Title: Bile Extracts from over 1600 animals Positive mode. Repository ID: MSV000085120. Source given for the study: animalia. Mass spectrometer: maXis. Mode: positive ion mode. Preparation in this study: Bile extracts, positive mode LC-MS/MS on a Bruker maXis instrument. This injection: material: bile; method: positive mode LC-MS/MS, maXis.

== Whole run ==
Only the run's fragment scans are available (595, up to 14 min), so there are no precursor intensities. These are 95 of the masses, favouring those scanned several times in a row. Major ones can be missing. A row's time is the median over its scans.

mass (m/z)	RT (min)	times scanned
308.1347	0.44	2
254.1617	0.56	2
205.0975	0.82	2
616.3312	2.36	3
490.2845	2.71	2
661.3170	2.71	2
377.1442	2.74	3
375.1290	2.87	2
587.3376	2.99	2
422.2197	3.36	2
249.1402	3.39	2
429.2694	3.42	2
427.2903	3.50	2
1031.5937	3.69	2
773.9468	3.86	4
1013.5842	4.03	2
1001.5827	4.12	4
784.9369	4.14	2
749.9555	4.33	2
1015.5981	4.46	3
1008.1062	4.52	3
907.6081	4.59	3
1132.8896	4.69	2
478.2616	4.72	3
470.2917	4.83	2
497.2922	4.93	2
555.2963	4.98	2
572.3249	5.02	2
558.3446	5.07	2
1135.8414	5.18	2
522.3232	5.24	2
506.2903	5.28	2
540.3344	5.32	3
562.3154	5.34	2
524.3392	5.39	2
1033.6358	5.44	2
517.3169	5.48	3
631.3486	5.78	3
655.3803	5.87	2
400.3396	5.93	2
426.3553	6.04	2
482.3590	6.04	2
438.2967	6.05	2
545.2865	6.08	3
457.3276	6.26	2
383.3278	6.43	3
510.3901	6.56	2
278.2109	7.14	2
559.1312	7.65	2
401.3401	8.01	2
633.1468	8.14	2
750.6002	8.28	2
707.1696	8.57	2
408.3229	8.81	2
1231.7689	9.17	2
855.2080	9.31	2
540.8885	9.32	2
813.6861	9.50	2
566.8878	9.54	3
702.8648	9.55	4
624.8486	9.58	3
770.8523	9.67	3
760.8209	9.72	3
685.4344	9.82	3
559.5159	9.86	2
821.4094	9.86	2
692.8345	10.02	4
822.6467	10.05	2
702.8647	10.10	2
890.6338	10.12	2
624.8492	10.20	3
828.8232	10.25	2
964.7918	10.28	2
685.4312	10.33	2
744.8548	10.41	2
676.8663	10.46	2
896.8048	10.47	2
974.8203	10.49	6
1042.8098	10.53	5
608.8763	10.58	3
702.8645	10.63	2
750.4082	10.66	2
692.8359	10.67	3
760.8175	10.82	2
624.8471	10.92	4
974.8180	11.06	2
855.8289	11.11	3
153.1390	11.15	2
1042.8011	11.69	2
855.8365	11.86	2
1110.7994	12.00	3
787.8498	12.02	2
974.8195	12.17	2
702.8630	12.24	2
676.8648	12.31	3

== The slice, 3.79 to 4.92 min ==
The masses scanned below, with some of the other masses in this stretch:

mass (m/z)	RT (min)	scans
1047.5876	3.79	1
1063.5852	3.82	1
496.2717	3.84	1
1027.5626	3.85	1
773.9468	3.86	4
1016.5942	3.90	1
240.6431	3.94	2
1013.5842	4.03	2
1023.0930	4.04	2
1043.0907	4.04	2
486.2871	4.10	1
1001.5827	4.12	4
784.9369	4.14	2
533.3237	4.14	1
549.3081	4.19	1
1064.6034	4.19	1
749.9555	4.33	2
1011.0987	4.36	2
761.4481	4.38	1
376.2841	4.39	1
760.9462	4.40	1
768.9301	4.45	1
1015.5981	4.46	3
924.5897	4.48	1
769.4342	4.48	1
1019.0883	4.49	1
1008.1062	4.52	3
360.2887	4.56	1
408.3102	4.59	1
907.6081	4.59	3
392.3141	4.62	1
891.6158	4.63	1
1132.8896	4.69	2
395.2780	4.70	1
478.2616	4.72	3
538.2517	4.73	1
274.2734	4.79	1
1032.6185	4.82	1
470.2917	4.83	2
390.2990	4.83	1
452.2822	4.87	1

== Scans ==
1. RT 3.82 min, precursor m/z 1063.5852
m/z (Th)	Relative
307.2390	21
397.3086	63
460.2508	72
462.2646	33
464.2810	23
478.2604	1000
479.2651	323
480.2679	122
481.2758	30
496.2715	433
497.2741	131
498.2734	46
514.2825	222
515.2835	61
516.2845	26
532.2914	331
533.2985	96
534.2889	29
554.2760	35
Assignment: Ion C52H91N2O16S2+, likely [2M+H]+ of C26H45NO8S; structure open. Class: Steroids and steroid derivatives. This ion alone may not settle the call.

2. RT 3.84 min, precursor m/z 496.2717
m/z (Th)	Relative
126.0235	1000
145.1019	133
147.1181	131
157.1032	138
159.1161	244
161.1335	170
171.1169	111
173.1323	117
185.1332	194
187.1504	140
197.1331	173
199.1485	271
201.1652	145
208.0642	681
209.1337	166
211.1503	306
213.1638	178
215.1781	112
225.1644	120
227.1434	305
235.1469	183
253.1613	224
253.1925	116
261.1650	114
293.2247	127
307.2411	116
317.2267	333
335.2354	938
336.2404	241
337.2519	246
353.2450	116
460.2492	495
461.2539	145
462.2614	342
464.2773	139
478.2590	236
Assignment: Comes out with scan 1, and together they fit one molecule, C26H45NO8S, as [2M+H]+ there and [M+H-2H2O]+ here. The ion is then C26H42NO6S+.

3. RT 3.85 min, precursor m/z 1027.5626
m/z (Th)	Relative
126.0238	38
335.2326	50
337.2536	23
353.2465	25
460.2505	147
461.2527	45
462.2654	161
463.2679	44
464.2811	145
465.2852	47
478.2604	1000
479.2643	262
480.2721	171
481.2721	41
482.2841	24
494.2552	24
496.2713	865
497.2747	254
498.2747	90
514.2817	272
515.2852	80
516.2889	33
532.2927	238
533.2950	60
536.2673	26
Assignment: Composition C52H87N2O14S2+; not identified further. Class: Steroids and steroid derivatives.

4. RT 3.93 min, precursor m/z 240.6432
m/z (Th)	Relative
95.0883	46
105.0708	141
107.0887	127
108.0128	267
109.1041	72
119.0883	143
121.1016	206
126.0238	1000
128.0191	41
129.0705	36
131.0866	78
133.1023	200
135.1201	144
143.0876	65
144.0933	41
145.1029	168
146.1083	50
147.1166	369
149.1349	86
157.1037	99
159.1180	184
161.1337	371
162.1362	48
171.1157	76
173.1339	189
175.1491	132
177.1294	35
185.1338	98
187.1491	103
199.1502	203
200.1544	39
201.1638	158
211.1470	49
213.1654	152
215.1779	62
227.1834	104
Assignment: Formula: undetermined. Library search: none.

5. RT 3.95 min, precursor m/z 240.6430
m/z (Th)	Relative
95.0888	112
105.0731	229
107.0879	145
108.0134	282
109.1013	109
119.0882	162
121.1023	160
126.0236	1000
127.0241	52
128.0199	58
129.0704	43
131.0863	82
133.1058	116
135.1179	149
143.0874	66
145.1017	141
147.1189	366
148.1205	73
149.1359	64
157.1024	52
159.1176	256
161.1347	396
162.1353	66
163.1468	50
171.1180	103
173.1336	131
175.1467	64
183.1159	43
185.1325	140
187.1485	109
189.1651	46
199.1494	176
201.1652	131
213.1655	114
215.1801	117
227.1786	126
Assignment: Formula: undetermined. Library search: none.

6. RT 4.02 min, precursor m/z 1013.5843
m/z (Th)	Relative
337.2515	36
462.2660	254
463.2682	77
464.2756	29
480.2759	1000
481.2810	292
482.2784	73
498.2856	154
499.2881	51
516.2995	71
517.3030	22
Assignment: Tentative composition C52H89N2O13S2+. This ion alone may not settle the call.

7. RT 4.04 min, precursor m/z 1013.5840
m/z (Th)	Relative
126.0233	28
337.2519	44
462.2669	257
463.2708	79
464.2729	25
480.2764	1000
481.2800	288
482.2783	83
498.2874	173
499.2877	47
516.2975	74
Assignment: Tentative composition C52H89N2O13S2+. This ion alone may not settle the call.

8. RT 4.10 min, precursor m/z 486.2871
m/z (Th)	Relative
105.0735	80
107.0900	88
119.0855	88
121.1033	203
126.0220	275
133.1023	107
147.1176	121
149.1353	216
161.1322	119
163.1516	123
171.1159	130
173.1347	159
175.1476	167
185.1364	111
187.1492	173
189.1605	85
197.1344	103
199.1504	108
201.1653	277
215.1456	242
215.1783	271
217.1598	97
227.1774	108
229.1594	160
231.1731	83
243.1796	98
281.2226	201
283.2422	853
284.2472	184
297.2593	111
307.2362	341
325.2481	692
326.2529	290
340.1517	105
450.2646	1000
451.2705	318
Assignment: Composition C25H44NO6S+; not identified further. Class: Steroids and steroid derivatives.

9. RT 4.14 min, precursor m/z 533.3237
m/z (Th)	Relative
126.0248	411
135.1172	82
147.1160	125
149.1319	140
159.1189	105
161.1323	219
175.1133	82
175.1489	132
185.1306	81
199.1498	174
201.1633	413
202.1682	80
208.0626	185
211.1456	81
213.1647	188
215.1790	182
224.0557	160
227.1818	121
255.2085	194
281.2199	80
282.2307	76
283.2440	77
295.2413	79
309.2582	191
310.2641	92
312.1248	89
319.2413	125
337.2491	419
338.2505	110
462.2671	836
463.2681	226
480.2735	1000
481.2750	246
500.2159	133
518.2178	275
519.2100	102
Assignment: Composition C26H49N2O7S+; not identified further. Class: Steroids and steroid derivatives.

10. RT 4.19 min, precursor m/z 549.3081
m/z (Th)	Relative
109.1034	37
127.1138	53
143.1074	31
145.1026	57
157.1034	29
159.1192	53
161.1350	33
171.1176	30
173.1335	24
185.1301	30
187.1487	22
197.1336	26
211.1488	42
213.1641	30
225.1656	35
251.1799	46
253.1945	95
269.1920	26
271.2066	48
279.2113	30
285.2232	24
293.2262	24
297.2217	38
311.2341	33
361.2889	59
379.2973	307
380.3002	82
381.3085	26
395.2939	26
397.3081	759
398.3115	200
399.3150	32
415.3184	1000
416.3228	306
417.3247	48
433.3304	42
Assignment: Composition C27H49O9S+; not identified further. A better scan would help confirm this. Some main peaks are unassigned, so the spectrum may be mixed.

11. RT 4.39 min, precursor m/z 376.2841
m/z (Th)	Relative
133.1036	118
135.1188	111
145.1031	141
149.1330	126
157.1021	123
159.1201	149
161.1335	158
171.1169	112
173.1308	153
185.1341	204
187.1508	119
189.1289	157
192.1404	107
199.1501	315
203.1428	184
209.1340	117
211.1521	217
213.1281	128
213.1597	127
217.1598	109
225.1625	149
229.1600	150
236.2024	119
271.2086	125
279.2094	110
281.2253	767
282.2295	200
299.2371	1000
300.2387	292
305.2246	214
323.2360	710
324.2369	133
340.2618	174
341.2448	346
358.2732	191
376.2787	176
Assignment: Precursor loses H2O to 358.2732. Ion C23H38NO3+, likely [M+H]+ of C23H37NO3; structure open.
Chance of each structure:
- CC(CC(N)=O)C1CCC2C3C(O)CC4CC(=O)CCC4(C)C3CCC12C as [M+H]+ (in silico) 0.16
- Pregnenolone acetate, CC(=O)OC1CCC2(C)C(=CCC3C2CCC2(C)C(C(C)=O)CCC32)C1 as [M+NH4]+ 0.06
- CC(=O)C1C(CC(N)=O)CC2C3CCC4CC(O)CCC4(C)C3CCC21C as [M+H]+ 0.04
- none of these 0.74

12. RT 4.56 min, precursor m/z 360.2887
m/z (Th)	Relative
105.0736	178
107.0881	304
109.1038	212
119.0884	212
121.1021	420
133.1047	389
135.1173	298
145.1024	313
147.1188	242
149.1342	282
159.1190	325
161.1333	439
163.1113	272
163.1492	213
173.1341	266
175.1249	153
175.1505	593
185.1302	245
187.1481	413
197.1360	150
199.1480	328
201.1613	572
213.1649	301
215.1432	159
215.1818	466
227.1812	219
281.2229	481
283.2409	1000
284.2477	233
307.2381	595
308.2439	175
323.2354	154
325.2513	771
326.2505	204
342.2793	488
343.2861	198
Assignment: Precursor loses H2O to 342.2793, H2O + NH3 to 325.2513. [M+H-H2O]+ of C23H39NO3; best candidate, uncertain: CC(CC(N)=O)C1CCC2C3C(O)CC4CC(O)CCC4(C)C3CCC12C.

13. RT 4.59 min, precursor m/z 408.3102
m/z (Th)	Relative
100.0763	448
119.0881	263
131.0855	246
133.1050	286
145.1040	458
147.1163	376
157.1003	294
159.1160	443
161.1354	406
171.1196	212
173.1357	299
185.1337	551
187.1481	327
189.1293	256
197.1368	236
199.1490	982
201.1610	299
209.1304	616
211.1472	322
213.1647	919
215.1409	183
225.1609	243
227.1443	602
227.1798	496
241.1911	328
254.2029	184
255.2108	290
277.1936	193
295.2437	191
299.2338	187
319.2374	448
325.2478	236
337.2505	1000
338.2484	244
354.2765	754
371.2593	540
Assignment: Tentative composition C24H42NO4+. A better scan would help confirm this.

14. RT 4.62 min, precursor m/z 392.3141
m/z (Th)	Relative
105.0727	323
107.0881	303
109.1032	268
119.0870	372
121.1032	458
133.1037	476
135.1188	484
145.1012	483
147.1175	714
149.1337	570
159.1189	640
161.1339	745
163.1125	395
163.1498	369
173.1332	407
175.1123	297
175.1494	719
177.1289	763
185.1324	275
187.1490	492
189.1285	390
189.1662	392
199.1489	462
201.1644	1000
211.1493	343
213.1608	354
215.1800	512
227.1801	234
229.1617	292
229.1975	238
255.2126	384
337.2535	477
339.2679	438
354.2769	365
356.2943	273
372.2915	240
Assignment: Ion C24H42NO3+, likely [M+H]+ of C24H41NO3; structure open. Class: Steroids and steroid derivatives.
Chance of each structure for C24H41NO3 [M+H]+:
- CC(CCC(N)=O)C1CCC2C3C(O)CC4CC(O)CCC4(C)C3CCC12C 0.14
- CC(CCC(N)=O)C1CCC2C3CC(O)C4CC(O)CCC4(C)C3CCC12C (in silico) 0.09
- none of these 0.77

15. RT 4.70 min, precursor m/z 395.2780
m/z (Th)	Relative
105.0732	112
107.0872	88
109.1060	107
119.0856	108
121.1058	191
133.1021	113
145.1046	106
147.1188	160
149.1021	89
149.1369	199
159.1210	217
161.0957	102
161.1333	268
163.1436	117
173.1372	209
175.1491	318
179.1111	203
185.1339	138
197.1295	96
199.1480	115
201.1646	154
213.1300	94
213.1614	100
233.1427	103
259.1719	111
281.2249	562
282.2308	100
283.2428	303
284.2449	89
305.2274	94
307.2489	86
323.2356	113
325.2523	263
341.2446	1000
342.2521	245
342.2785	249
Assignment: Assigned product ions: 283.2428 C21H31+, 281.2249 C21H29+, 175.1491 C13H19+, 161.1333 C12H17+. Composition C23H39O5+; not identified further.

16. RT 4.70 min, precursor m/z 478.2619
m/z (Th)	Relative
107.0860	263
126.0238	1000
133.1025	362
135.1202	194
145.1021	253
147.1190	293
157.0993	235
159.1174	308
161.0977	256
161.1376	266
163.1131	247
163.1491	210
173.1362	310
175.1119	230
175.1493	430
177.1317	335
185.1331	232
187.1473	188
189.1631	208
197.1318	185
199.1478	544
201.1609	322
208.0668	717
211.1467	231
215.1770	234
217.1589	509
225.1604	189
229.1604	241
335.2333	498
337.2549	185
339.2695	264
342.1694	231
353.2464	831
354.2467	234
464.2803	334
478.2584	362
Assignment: Tentative composition C26H40NO5S+. A better scan would help confirm this.

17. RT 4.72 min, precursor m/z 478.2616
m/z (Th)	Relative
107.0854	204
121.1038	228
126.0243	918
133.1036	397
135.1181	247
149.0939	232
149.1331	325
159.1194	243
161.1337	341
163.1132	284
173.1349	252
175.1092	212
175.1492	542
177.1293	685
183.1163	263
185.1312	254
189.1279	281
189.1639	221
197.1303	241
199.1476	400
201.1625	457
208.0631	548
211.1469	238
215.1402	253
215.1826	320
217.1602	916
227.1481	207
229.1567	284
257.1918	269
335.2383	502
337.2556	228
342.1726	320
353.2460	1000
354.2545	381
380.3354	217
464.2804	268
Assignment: Ion C26H40NO5S+, likely [M+H]+ of C26H39NO5S; structure open. Class: Steroids and steroid derivatives.
Chance of each structure:
- CC(CCC(=O)NCCS(=O)(=O)O)C1CCC2C3C=CC4=CC(=O)CCC4(C)C3CCC12C as [M+H]+ (in silico) 0.17
- CC(CCC(=O)NCCS(=O)(=O)O)C1CCC2C3C(O)CC4=CC(=O)CCC4(C)C3CCC12C as [M+H-H2O]+ 0.06
- none of these 0.77

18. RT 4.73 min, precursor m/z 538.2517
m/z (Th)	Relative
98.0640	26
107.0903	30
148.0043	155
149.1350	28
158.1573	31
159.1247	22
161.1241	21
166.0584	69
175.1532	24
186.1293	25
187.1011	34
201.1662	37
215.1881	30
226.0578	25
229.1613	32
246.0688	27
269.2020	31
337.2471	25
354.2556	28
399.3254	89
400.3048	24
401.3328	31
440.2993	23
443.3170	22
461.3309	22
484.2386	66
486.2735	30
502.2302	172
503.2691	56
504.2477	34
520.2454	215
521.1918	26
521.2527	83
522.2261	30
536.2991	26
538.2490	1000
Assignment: Precursor loses H2O to 520.2454, 2 H2O to 502.2302. Formula: undetermined. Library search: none.

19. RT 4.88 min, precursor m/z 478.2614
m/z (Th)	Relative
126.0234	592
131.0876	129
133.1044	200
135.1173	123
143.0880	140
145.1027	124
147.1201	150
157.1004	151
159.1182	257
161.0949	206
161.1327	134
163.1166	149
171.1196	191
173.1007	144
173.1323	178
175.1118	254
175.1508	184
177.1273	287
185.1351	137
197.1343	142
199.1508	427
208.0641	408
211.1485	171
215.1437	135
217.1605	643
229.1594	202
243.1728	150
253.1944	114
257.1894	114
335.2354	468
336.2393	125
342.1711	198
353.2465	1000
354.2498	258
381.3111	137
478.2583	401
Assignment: Fragment formulas: 353.2465 C24H33O2+, 335.2354 C24H31O+, 217.1605 C15H21O+, 208.0641 C7H14NO4S+, 199.1508 C12H23S+, 126.0234 C2H8NO3S+. Ion C26H40NO5S+, likely [M+H]+ of C26H39NO5S; structure open. Class: Steroids and steroid derivatives.
Chance of each structure:
- CC(CCC(=O)NCCS(=O)(=O)O)C1CCC2C3C=CC4=CC(=O)CCC4(C)C3CCC12C as [M+H]+ (in silico) 0.17
- CC(CCC(=O)NCCS(=O)(=O)O)C1CCC2C3C(O)CC4=CC(=O)CCC4(C)C3CCC12C as [M+H-H2O]+ 0.06
- none of these 0.77

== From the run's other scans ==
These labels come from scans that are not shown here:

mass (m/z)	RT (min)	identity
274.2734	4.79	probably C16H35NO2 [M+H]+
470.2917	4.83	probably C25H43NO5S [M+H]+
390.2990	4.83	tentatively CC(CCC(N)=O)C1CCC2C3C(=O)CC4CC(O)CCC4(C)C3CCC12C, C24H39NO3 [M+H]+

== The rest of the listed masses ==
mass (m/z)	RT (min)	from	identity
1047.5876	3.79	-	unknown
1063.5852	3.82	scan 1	probably C26H45NO8S [2M+H]+
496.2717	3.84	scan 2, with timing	probably [M+H-2H2O]+ of the molecule that gives 1063.5852 (C26H45NO8S)
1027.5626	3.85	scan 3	C52H87N2O14S2+
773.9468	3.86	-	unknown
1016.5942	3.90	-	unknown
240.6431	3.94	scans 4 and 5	unknown
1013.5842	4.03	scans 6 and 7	tentatively C52H89N2O13S2+
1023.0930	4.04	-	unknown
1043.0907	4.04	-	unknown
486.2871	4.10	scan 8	C25H44NO6S+
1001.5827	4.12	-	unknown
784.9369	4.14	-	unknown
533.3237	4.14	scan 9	C26H49N2O7S+
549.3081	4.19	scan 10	probably C27H49O9S+ (the spectrum may be mixed)
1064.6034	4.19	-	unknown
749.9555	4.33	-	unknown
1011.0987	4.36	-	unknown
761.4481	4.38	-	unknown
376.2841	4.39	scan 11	probably C23H37NO3 [M+H]+
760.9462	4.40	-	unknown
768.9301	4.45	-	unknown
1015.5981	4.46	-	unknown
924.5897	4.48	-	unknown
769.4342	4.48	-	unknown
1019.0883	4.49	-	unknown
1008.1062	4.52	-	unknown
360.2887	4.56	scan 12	tentatively CC(CC(N)=O)C1CCC2C3C(O)CC4CC(O)CCC4(C)C3CCC12C, C23H39NO3 [M+H-H2O]+
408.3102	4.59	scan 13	tentatively C24H42NO4+
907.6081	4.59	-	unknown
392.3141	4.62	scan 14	probably C24H41NO3 [M+H]+
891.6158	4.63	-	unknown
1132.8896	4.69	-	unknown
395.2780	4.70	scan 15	probably C23H39O5+
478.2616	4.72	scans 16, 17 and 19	probably C26H39NO5S [M+H]+
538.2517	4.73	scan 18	unknown
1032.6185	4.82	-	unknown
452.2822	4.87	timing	probably [M+H-H2O]+ of the molecule that gives 470.2917 (C25H43NO5S)

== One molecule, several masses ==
- At 3.82 min, 2 masses probably come from one molecule, C26H45NO8S: 1063.5852 [2M+H]+ and 496.2717 [M+H-2H2O]+.
- At 4.83 min, 2 masses probably come from one molecule, C25H43NO5S: 470.2917 [M+H]+ and 452.2822 [M+H-H2O]+.